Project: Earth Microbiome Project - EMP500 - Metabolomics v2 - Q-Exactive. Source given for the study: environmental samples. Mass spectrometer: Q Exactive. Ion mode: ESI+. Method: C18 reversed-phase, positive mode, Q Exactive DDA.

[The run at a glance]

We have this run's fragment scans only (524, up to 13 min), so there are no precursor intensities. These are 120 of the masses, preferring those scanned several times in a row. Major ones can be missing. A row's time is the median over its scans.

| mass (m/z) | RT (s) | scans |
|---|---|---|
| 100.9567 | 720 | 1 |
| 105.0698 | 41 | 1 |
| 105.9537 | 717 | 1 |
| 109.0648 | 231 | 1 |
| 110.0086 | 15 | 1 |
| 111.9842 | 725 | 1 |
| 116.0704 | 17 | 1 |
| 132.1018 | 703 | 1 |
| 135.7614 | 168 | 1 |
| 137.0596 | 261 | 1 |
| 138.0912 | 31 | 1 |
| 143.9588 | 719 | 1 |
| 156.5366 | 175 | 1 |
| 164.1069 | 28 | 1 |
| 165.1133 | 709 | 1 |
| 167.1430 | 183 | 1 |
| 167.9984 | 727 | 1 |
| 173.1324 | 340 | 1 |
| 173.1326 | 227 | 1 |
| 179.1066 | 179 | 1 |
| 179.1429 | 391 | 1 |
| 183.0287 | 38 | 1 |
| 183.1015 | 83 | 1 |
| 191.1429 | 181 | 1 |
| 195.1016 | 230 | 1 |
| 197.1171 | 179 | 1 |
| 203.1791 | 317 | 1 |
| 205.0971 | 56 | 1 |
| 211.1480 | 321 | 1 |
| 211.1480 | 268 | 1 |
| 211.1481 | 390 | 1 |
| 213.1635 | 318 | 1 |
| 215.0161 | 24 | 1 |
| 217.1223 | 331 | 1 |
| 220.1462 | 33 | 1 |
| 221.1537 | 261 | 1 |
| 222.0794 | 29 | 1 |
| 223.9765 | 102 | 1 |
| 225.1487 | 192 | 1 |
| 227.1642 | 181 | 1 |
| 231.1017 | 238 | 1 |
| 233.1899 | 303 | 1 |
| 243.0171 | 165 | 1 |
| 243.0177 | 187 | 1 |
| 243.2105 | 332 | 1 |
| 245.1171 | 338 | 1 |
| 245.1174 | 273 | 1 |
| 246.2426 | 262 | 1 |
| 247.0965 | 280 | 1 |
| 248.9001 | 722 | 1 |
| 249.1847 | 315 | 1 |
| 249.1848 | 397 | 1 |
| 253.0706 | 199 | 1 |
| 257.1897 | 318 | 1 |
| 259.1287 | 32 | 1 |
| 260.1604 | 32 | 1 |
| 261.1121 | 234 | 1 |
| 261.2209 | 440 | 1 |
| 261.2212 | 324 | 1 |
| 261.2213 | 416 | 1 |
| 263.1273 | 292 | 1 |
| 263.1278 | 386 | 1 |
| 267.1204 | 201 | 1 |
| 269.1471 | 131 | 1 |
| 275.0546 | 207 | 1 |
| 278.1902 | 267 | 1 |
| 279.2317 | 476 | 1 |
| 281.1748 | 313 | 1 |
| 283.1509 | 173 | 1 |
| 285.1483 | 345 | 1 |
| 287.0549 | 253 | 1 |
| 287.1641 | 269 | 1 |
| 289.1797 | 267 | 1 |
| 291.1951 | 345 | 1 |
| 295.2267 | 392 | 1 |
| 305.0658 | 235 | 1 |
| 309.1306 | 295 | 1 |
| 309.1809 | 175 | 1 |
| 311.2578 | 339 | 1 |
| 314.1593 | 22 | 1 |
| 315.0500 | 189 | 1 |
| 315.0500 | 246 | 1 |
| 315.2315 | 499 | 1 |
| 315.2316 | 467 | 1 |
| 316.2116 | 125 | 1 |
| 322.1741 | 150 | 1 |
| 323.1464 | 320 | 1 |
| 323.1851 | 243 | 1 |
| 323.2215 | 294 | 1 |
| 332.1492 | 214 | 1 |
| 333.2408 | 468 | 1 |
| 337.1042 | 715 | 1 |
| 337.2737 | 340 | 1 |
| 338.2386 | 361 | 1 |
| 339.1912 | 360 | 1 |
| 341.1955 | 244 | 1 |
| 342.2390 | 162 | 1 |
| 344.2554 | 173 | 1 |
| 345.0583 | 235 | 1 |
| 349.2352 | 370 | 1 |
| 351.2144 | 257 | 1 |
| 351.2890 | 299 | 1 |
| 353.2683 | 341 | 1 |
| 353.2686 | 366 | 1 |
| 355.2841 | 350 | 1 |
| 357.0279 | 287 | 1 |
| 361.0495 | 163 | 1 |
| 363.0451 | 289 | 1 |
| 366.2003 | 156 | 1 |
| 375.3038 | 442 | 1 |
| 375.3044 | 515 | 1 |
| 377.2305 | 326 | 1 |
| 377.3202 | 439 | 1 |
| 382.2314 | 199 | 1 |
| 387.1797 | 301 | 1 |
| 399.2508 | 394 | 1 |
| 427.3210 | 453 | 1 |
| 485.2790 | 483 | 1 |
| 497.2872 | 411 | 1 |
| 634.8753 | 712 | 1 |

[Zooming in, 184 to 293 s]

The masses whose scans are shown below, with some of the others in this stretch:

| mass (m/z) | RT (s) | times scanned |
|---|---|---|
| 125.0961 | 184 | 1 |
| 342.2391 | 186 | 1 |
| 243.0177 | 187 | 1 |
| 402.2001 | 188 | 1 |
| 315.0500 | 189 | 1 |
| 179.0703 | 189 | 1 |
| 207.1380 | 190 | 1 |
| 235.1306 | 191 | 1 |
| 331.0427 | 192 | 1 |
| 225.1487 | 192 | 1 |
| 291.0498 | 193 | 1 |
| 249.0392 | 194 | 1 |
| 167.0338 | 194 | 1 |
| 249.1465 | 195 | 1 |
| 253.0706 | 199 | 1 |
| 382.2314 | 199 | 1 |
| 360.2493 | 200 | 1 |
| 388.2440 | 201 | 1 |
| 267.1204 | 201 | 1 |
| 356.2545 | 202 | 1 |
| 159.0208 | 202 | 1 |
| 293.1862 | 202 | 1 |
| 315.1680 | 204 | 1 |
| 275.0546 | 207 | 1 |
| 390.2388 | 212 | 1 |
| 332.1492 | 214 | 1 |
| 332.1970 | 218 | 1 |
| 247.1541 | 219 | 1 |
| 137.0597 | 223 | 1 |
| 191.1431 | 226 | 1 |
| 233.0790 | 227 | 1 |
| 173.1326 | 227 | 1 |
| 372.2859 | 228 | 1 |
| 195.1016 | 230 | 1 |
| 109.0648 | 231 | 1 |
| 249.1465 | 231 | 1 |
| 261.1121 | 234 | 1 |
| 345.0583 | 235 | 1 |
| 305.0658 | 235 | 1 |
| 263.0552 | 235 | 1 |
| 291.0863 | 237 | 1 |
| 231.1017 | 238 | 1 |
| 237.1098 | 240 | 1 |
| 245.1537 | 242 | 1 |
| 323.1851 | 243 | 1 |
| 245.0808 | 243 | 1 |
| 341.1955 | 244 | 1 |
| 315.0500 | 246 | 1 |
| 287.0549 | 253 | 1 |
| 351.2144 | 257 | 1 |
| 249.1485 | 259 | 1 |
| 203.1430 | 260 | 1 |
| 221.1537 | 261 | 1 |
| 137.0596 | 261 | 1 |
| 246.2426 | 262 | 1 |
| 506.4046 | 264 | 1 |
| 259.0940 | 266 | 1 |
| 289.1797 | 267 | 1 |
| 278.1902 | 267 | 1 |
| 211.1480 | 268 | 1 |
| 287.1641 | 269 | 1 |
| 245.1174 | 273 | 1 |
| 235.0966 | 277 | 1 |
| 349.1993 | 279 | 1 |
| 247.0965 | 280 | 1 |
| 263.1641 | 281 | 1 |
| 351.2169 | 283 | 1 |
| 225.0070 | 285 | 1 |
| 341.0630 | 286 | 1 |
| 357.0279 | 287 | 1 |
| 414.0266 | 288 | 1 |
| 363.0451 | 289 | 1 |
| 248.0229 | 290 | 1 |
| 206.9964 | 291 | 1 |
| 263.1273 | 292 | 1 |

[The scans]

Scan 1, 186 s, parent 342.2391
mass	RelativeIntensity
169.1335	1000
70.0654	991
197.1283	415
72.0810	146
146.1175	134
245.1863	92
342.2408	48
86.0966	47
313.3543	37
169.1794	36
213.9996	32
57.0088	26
C17H32N3O4+; most likely C17H31N3O4 as [M+H]+. No structure assigned. Estimated probability 0.99.
Annotated peaks:
  70.0654 = C4H8N+
  72.0810 = C4H10N+
  86.0966 = C5H12N+
  146.1175 = C7H16NO2+
  169.1335 = C9H17N2O+
  197.1283 = C10H17N2O2+
  245.1863 = C12H25N2O3+
  342.2408 = C17H32N3O4+ (precursor)
Possible structures for C17H31N3O4 [M+H]+ (probability):
  13% COC(=O)C(CC(C)C)NC(=O)C(NC(=O)C1CCCN1)C(C)C (in silico)
  11% CCC(C)C(NC(=O)C(NC(=O)C1CCCN1)C(C)C)C(=O)OC (in silico)
  76% none of these

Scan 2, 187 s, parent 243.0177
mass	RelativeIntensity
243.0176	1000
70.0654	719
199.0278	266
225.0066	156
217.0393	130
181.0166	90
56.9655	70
Precursor loses H2O to 225.0066, CO2 to 199.0278. No formula scored well. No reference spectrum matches.

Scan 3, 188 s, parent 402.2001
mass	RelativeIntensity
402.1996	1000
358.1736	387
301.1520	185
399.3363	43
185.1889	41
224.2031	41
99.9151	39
Tentative composition C19H29N3NaO5+. Estimated probability 0.72.
Annotated peaks:
  301.1520 = C15H22N2NaO3+
  358.1736 = C17H25N3NaO4+
  402.1996 = C19H29N3NaO5+ (precursor)
Possible structures for C19H29N3O5 [M+Na]+ (probability):
  4% COC(=O)C(NC(=O)C(Cc1ccccc1)NC(=O)C(N)C(C)O)C(C)C (in silico)
  3% Thr-Phe-Leu, CC(C)CC(NC(=O)C(Cc1ccccc1)NC(=O)C(N)C(C)O)C(=O)O
  3% COC(=O)C(Cc1ccccc1)NC(=O)C(NC(=O)C(N)C(C)O)C(C)C (in silico)
  90% none of these

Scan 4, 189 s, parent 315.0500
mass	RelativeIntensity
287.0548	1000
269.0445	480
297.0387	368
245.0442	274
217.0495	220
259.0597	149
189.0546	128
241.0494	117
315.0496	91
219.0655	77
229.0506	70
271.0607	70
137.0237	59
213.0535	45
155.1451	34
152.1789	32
Ion formula C16H11O7+; adduct and structure open. Estimated probability 1.00.
Annotated peaks:
  137.0237 = C7H5O3+
  213.0535 = C13H9O3+
  217.0495 = C12H9O4+
  241.0494 = C14H9O4+
  245.0442 = C13H9O5+
  259.0597 = C14H11O5+
  269.0445 = C15H9O5+
  271.0607 = C15H11O5+
  287.0548 = C15H11O6+
  297.0387 = C16H9O6+
  315.0496 = C16H11O7+ (precursor)

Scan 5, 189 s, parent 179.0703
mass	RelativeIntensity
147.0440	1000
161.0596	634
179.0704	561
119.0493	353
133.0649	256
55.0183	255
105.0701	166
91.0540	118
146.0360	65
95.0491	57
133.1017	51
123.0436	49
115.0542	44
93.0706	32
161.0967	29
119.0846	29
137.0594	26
Level 2: Coniferyl aldehyde | C10H10O3 | [M+H]+ | COc1cc(C=CC=O)ccc1O. Compound class: Benzenoids > Phenols.
Annotated peaks:
  55.0183 = C3H3O+
  91.0540 = C7H7+ benzyl/tropylium
  95.0491 = C6H7O+
  105.0701 = C8H9+
  115.0542 = C9H7+
  119.0493 = C8H7O+
  123.0436 = C7H7O2+ (*c1ccc(O)c(OC)c1)
  133.0649 = C9H9O+
  137.0594 = C8H9O2+
  147.0440 = C9H7O2+ coumaroyl acylium
  161.0596 = C10H9O2+
  179.0704 = C10H11O3+ (precursor)

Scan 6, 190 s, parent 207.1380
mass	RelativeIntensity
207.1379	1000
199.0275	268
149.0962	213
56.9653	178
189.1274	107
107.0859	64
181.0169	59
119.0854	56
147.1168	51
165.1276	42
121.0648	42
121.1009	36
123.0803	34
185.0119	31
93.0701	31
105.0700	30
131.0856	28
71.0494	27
Ion formula C13H19O2+; adduct and structure open. Estimated probability 1.00.
Annotated peaks:
  71.0494 = C4H7O+
  93.0701 = C7H9+
  105.0700 = C8H9+
  107.0859 = C8H11+
  119.0854 = C9H11+
  121.0648 = C8H9O+
  121.1009 = C9H13+
  123.0803 = C8H11O+
  131.0856 = C10H11+
  147.1168 = C11H15+
  149.0962 = C10H13O+
  165.1276 = C11H17O+
  189.1274 = C13H17O+
  207.1379 = C13H19O2+ (precursor)

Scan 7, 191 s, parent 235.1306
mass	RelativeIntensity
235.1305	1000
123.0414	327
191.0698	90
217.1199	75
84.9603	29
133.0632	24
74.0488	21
Tentative composition C12H20NaO3+. Another ion of the same compound would help confirm this. Estimated probability 0.65.
Annotated peaks:
  123.0414 = C5H8NaO2+
  133.0632 = C7H10NaO+
  217.1199 = C12H18NaO2+
  235.1305 = C12H20NaO3+ (precursor)

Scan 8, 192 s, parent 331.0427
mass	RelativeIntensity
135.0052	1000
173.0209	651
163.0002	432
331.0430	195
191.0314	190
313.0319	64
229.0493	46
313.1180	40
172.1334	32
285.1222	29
Tentative formulas, best first: C14H12NaO8+ 0.67. The first would be C14H12O8 as [M+Na]+. If C14H12NaO8+: assigned product ions: 313.0319 C14H10NaO7+, 229.0493 C13H9O4+, 191.0314 C8H8NaO4+, 173.0209 C8H6NaO3+, 163.0002 C6H4NaO4+, 135.0052 C5H4NaO3+. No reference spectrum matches.

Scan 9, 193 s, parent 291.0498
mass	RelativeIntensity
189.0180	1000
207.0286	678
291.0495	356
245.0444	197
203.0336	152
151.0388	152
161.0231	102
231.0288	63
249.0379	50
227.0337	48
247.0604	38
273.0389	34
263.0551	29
Ion formula C14H11O7+; adduct and structure open. Estimated probability 0.99.
Annotated peaks:
  151.0388 = C8H7O3+
  161.0231 = C9H5O3+
  203.0336 = C11H7O4+
  207.0286 = C10H7O5+
  227.0337 = C13H7O4+
  231.0288 = C12H7O5+
  245.0444 = C13H9O5+
  291.0495 = C14H11O7+ (precursor)

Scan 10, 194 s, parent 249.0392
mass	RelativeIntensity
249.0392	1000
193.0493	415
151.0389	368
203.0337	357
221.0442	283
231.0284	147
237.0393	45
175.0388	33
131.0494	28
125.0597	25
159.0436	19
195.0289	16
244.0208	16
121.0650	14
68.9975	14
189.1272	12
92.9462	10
C12H9O6+; most likely C12H8O6 as [M+H]+. No structure assigned. Estimated probability 0.83.
Annotated peaks:
  131.0494 = C9H7O+
  151.0389 = C8H7O3+
  159.0436 = C10H7O2+
  175.0388 = C10H7O3+
  193.0493 = C10H9O4+
  203.0337 = C11H7O4+
  221.0442 = C11H9O5+
  231.0284 = C12H7O5+
  249.0392 = C12H9O6+ (precursor)

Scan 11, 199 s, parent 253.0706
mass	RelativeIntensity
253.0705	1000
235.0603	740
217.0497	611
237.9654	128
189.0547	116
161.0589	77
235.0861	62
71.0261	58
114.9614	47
C12H13O6+; most likely C12H12O6 as [M+H]+. No structure assigned. Estimated probability 0.97.
Annotated peaks:
  161.0589 = C10H9O2+
  189.0547 = C11H9O3+
  217.0497 = C12H9O4+
  235.0603 = C12H11O5+
  253.0705 = C12H13O6+ (precursor)

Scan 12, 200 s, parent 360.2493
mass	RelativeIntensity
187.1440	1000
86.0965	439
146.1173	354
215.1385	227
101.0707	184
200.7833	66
C17H34N3O5+; most likely C17H33N3O5 as [M+H]+. No structure assigned. Estimated probability 0.98. Class: Polypeptides.
Annotated peaks:
  86.0965 = C5H12N+
  101.0707 = C4H9N2O+
  146.1173 = C7H16NO2+
  187.1440 = C9H19N2O2+
  215.1385 = C10H19N2O3+

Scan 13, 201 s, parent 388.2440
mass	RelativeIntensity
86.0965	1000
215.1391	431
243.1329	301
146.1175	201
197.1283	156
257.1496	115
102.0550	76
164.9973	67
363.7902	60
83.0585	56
C18H34N3O6+; most likely C18H33N3O6 as [M+H]+. No structure assigned. Estimated probability 0.97. Class: Polypeptides.
Annotated peaks:
  86.0965 = C5H12N+
  102.0550 = C4H8NO2+
  146.1175 = C7H16NO2+
  197.1283 = C10H17N2O2+
  215.1391 = C10H19N2O3+
  243.1329 = C11H19N2O4+
  257.1496 = C12H21N2O4+

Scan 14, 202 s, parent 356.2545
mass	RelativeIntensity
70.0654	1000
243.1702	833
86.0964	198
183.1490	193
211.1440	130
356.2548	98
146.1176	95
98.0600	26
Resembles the [M+H]+ spectrum of diprotin A (CCC(C)C(N)C(=O)N1CCCC1C(=O)NC(C(=O)O)C(C)CC, m/z 342.2387); the precursor differs by +CH2. (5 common, 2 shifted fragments) Formula C18H33N3O4, [M+H]+. Most simply one more CH2 (methylated form or homolog), position undetermined.
Annotated peaks:
  70.0654 = C4H8N+
  86.0964 = C5H12N+
  98.0600 = C5H8NO+
  146.1176 = C7H16NO2+
  183.1490 = C10H19N2O+
  211.1440 = C11H19N2O2+
  243.1702 = C12H23N2O3+
  356.2548 = C18H34N3O4+ (precursor)

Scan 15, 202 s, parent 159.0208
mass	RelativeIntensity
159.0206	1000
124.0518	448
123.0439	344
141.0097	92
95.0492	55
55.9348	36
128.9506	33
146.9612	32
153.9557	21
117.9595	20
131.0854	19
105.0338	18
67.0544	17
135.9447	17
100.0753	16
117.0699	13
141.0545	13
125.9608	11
C7H8ClO2+; most likely C7H7ClO2 as [M+H]+. No structure assigned. Estimated probability 0.76.
Annotated peaks:
  95.0492 = C6H7O+
  105.0338 = C7H5O+
  123.0439 = C7H7O2+
  124.0518 = C7H8O2+•
  141.0097 = C7H6ClO+
  159.0206 = C7H8ClO2+ (precursor)
Possible structures for C7H7ClO2 [M+H]+ (probability):
  6% 1-[4-(chloromethyl)furan-3-yl]ethanone, CC(=O)c1cocc1CCl
  4% 3-(2-chloroethenyl)-2-hydroxycyclopent-2-en-1-one, O=C1CCC(C=CCl)=C1O
  3% 6-chlorocyclohept-2-ene-1,4-dione, O=C1C=CC(=O)CC(Cl)C1
  87% none of these

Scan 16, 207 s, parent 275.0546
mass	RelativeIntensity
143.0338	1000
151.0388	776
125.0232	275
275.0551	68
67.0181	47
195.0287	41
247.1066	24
Ion formula C14H11O6+; adduct and structure open. Estimated probability 0.96.
Annotated peaks:
  67.0181 = C4H3O+
  125.0232 = C6H5O3+
  143.0338 = C6H7O4+
  151.0388 = C8H7O3+
  195.0287 = C9H7O5+
  275.0551 = C14H11O6+ (precursor)

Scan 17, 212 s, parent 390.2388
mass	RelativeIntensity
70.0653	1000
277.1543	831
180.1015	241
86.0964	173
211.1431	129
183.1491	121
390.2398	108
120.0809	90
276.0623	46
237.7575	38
C21H32N3O4+; most likely C21H31N3O4 as [M+H]+. No structure assigned. Estimated probability 1.00.
Annotated peaks:
  70.0653 = C4H8N+
  86.0964 = C5H12N+
  120.0809 = C8H10N+
  180.1015 = C10H14NO2+
  183.1491 = C10H19N2O+
  211.1431 = C11H19N2O2+
  277.1543 = C15H21N2O3+
  390.2398 = C21H32N3O4+ (precursor)
Possible structures for C21H31N3O4 [M+H]+ (probability):
  20% COC(=O)C(Cc1ccccc1)NC(=O)C1CCCN1C(=O)C(N)CC(C)C (in silico)
  80% none of these

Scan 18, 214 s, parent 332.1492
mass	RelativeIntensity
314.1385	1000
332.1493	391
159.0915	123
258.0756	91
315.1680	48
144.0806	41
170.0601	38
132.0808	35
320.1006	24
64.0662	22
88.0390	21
C18H22NO5+; most likely C18H21NO5 as [M+H]+. No structure assigned. Estimated probability 0.95.
Annotated peaks:
  144.0806 = C10H10N+
  258.0756 = C14H12NO4+
  314.1385 = C18H20NO4+
  332.1493 = C18H22NO5+ (precursor)
Possible structures for C18H21NO5 [M+H]+ (probability):
  48% Tazettine, COC1C=CC23c4cc5c(cc4COC2(O)CN(C)C3C1)OCO5
  6% COC1=CC23CCCN2CC(O)c2cc4c(cc2C3C1O)OCO4
  46% none of these

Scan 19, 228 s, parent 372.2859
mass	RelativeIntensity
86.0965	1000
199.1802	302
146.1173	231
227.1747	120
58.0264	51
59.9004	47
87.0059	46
C19H38N3O4+; most likely C19H37N3O4 as [M+H]+. No structure assigned. Estimated probability 0.99.
Annotated peaks:
  86.0965 = C5H12N+
  146.1173 = C7H16NO2+
  199.1802 = C11H23N2O+
  227.1747 = C12H23N2O2+

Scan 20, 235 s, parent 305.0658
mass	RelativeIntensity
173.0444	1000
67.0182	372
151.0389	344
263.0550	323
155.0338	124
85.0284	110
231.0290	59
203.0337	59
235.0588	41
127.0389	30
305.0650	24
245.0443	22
Tentative composition C15H13O7+. Estimated probability 0.59.
Annotated peaks:
  67.0182 = C4H3O+
  85.0284 = C4H5O2+
  151.0389 = C8H7O3+
  155.0338 = C7H7O4+
  173.0444 = C7H9O5+
  203.0337 = C11H7O4+
  231.0290 = C12H7O5+
  263.0550 = C13H11O6+
  305.0650 = C15H13O7+ (precursor)

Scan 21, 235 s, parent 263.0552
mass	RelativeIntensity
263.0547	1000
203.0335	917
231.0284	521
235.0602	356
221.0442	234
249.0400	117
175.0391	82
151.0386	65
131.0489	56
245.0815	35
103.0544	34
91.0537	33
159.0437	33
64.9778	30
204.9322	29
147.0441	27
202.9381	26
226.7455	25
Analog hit: IsoFerulic acid | COc1ccc(C=CC(=O)O)cc1O | [M+H-H2O]+ | delta +86.0004 | +C3H2O3. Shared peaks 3, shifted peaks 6. Ion formula C13H11O6+. The link is tentative.
Annotated peaks:
  103.0544 = C8H7+
  131.0489 = C9H7O+
  147.0441 = C9H7O2+
  159.0437 = C10H7O2+
  175.0391 = C10H7O3+
  203.0335 = C11H7O4+
  221.0442 = C11H9O5+
  231.0284 = C12H7O5+
  235.0602 = C12H11O5+
  249.0400 = C12H9O6+
  263.0547 = C13H11O6+ (precursor)

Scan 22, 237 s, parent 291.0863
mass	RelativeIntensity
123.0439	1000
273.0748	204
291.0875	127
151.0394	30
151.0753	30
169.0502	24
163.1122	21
C15H15O6+; most likely C15H14O6 as [M+H]+. No structure assigned. Estimated probability 0.95. Class: Linear 1,3-diarylpropanoids.
Annotated peaks:
  123.0439 = C7H7O2+
  273.0748 = C15H13O5+
  291.0875 = C15H15O6+ (precursor)
Possible structures for C15H14O6 [M+H]+ (probability):
  46% 3-Hydroxyphloretin, O=C(CCc1ccc(O)c(O)c1)c1c(O)cc(O)cc1O
  4% Cc1cc(O)c(C(=O)CCc2ccc(O)c(O)c2)c(=O)o1
  50% none of these

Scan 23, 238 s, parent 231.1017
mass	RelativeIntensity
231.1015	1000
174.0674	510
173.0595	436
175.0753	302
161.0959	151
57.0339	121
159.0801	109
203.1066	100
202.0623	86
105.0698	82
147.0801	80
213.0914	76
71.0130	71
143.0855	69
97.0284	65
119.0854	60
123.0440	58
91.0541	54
Ion formula C14H15O3+; adduct and structure open. Estimated probability 0.98.
Annotated peaks:
  57.0339 = C3H5O+
  71.0130 = C3H3O2+
  91.0541 = C7H7+
  97.0284 = C5H5O2+
  105.0698 = C8H9+
  119.0854 = C9H11+
  123.0440 = C7H7O2+
  143.0855 = C11H11+
  147.0801 = C10H11O+
  159.0801 = C11H11O+
  161.0959 = C11H13O+
  173.0595 = C11H9O2+
  174.0674 = C11H10O2+•
  175.0753 = C11H11O2+
  202.0623 = C12H10O3+•
  203.1066 = C13H15O2+
  213.0914 = C14H13O2+
  231.1015 = C14H15O3+ (precursor)

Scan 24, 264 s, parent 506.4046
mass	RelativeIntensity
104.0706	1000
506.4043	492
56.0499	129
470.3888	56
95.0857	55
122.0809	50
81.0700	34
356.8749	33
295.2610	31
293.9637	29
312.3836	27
Low-mass fragments fit 104.0706 C4H10NO2+, 95.0857 C7H11+. Tentative formulas, best first: C27H56NO7+ 0.74. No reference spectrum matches.

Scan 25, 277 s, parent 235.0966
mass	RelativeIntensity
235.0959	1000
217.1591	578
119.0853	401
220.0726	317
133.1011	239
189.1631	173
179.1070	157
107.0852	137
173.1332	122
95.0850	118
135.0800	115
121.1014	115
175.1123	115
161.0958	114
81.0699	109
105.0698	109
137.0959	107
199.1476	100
C13H15O4+; most likely C13H14O4 as [M+H]+. No structure assigned. Estimated probability 0.94.
Annotated peaks:
  81.0699 = C6H9+
  95.0850 = C7H11+
  105.0698 = C8H9+
  107.0852 = C8H11+
  119.0853 = C9H11+
  121.1014 = C9H13+
  133.1011 = C10H13+
  135.0800 = C9H11O+
  137.0959 = C9H13O+
  161.0958 = C11H13O+
  179.1070 = C11H15O2+
  220.0726 = C12H12O4+•
  235.0959 = C13H15O4+ (precursor)

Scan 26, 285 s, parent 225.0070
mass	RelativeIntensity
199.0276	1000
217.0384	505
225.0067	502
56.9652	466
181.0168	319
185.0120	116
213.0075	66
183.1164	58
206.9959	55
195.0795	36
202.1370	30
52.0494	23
Likely calcium adduct ion: CaC8H9O5+. Estimated probability 0.83.

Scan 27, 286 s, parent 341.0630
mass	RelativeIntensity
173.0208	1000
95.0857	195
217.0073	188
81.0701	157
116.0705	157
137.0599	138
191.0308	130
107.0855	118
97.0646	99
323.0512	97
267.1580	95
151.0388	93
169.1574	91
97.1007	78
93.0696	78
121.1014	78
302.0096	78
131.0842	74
C16H14NaO7+; most likely C16H14O7 as [M+Na]+. No structure assigned. Estimated probability 0.71.
Annotated peaks:
  81.0701 = C6H9+
  93.0696 = C7H9+
  97.0646 = C6H9O+
  107.0855 = C8H11+
  137.0599 = C8H9O2+
  151.0388 = C8H7O3+
  173.0208 = C8H6NaO3+
  191.0308 = C8H8NaO4+
Possible structures for C16H14O7 [M+Na]+ (probability):
  34% Lecanoric Acid, Cc1cc(OC(=O)c2c(C)cc(O)cc2O)cc(O)c1C(=O)O
  66% none of these

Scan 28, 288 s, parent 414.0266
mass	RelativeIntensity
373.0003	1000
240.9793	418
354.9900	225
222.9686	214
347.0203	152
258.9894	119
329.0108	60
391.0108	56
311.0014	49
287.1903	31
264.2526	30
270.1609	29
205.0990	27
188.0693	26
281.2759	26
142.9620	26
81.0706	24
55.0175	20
No formula scored well. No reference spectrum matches.

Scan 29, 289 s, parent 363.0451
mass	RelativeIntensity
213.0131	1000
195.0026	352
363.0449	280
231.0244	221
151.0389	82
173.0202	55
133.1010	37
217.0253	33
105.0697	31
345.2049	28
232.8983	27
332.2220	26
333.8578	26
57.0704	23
Appears at about the same time as scan 27, and together they fit one molecule, C16H14O7, as [M+Na]+ there and [M+2Na-H]+ here. Going by this scan only: Tentative formulas, best first: C18H16ClO4S+ 0.16. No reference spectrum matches.

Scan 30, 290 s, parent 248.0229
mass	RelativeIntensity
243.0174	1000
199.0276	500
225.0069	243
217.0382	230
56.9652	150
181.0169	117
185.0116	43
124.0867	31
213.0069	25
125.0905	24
Likely metal adduct ion. Estimated probability 0.85.

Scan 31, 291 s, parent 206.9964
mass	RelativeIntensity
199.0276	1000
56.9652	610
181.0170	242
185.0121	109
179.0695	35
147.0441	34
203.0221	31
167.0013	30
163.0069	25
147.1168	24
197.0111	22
Likely calcium adduct ion: CaC8H7O4+. Estimated probability 0.91.

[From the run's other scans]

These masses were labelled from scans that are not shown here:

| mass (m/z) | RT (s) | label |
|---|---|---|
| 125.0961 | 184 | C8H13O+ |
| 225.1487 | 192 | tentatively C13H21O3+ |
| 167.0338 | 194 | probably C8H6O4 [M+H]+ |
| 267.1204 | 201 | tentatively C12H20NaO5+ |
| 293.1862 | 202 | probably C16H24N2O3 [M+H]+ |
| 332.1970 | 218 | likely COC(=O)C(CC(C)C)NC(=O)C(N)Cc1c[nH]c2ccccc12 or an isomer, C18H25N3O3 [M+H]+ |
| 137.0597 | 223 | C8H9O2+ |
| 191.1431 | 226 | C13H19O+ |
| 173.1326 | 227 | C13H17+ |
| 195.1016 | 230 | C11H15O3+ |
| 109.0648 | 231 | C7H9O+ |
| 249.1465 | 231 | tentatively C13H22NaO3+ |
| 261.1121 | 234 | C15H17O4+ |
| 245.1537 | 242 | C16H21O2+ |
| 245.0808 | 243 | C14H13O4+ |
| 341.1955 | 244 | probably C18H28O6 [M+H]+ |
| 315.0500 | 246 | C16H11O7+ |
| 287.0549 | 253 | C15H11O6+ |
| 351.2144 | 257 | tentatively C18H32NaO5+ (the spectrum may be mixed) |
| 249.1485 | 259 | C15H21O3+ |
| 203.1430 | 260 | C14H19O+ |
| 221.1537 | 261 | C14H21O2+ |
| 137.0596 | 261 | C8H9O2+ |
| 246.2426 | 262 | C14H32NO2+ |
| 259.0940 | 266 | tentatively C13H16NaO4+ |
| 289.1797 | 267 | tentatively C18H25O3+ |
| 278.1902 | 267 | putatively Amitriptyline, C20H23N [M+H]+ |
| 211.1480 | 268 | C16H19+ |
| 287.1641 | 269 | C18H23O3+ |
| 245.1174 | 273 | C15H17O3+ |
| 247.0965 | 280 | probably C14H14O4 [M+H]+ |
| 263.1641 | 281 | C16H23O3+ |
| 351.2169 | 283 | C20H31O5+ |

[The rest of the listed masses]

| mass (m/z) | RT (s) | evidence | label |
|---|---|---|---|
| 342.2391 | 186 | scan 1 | probably C17H31N3O4 [M+H]+ |
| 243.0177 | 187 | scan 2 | not assigned |
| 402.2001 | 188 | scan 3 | tentatively C19H29N3NaO5+ |
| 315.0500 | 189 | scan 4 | C16H11O7+ |
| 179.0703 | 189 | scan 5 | putatively Coniferyl aldehyde, C10H10O3 [M+H]+ |
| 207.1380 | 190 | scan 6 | C13H19O2+ |
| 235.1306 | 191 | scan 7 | tentatively C12H20NaO3+ |
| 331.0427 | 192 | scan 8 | not assigned |
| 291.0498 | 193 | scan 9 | C14H11O7+ |
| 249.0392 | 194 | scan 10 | probably C12H8O6 [M+H]+ |
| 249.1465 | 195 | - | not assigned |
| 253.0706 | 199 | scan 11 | probably C12H12O6 [M+H]+ |
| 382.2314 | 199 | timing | probably [M+Na]+ of the molecule that gives 360.2493 (C17H33N3O5) |
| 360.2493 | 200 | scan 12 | probably C17H33N3O5 [M+H]+ |
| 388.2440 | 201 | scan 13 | probably C18H33N3O6 [M+H]+ |
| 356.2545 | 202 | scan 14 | probably C18H33N3O4 [M+H]+ |
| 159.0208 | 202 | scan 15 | probably C7H7ClO2 [M+H]+ |
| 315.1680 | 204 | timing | probably [M+Na]+ of the molecule that gives 293.1862 (C16H24N2O3) |
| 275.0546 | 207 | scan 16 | C14H11O6+ |
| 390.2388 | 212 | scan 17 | probably C21H31N3O4 [M+H]+ |
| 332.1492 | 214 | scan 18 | probably C18H21NO5 [M+H]+ |
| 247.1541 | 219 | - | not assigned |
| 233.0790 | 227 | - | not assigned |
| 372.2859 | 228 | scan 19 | probably C19H37N3O4 [M+H]+ |
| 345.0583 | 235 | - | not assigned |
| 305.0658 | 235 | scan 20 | tentatively C15H13O7+ |
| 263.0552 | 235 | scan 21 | C13H11O6+ |
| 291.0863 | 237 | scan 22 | probably C15H14O6 [M+H]+ |
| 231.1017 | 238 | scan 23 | C14H15O3+ |
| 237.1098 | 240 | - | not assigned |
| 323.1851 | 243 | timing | probably [M+H-H2O]+ of the molecule that gives 341.1955 (C18H28O6) |
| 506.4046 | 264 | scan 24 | not assigned |
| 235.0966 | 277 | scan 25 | probably C13H14O4 [M+H]+ |
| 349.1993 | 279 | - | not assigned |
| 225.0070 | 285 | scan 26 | probably a calcium adduct ion |
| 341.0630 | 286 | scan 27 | probably C16H14O7 [M+Na]+ |
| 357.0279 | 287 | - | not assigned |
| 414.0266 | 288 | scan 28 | not assigned |
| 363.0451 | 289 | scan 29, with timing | probably [M+2Na-H]+ of the molecule that gives 341.0630 (C16H14O7) |
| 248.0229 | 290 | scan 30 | probably a metal adduct ion |
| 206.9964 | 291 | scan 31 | probably a calcium adduct ion |
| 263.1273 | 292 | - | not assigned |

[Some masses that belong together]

- At 200 s, 2 masses probably come from one molecule, C17H33N3O5: 360.2493 [M+H]+ and 382.2314 [M+Na]+.
- At 202 s, 2 masses probably come from one molecule, C16H24N2O3: 293.1862 [M+H]+ and 315.1680 [M+Na]+.
- At 244 s, 2 masses probably come from one molecule, C18H28O6: 341.1955 [M+H]+ and 323.1851 [M+H-H2O]+.
- At 286 s, 2 masses probably come from one molecule, C16H14O7: 341.0630 [M+Na]+ and 363.0451 [M+2Na-H]+.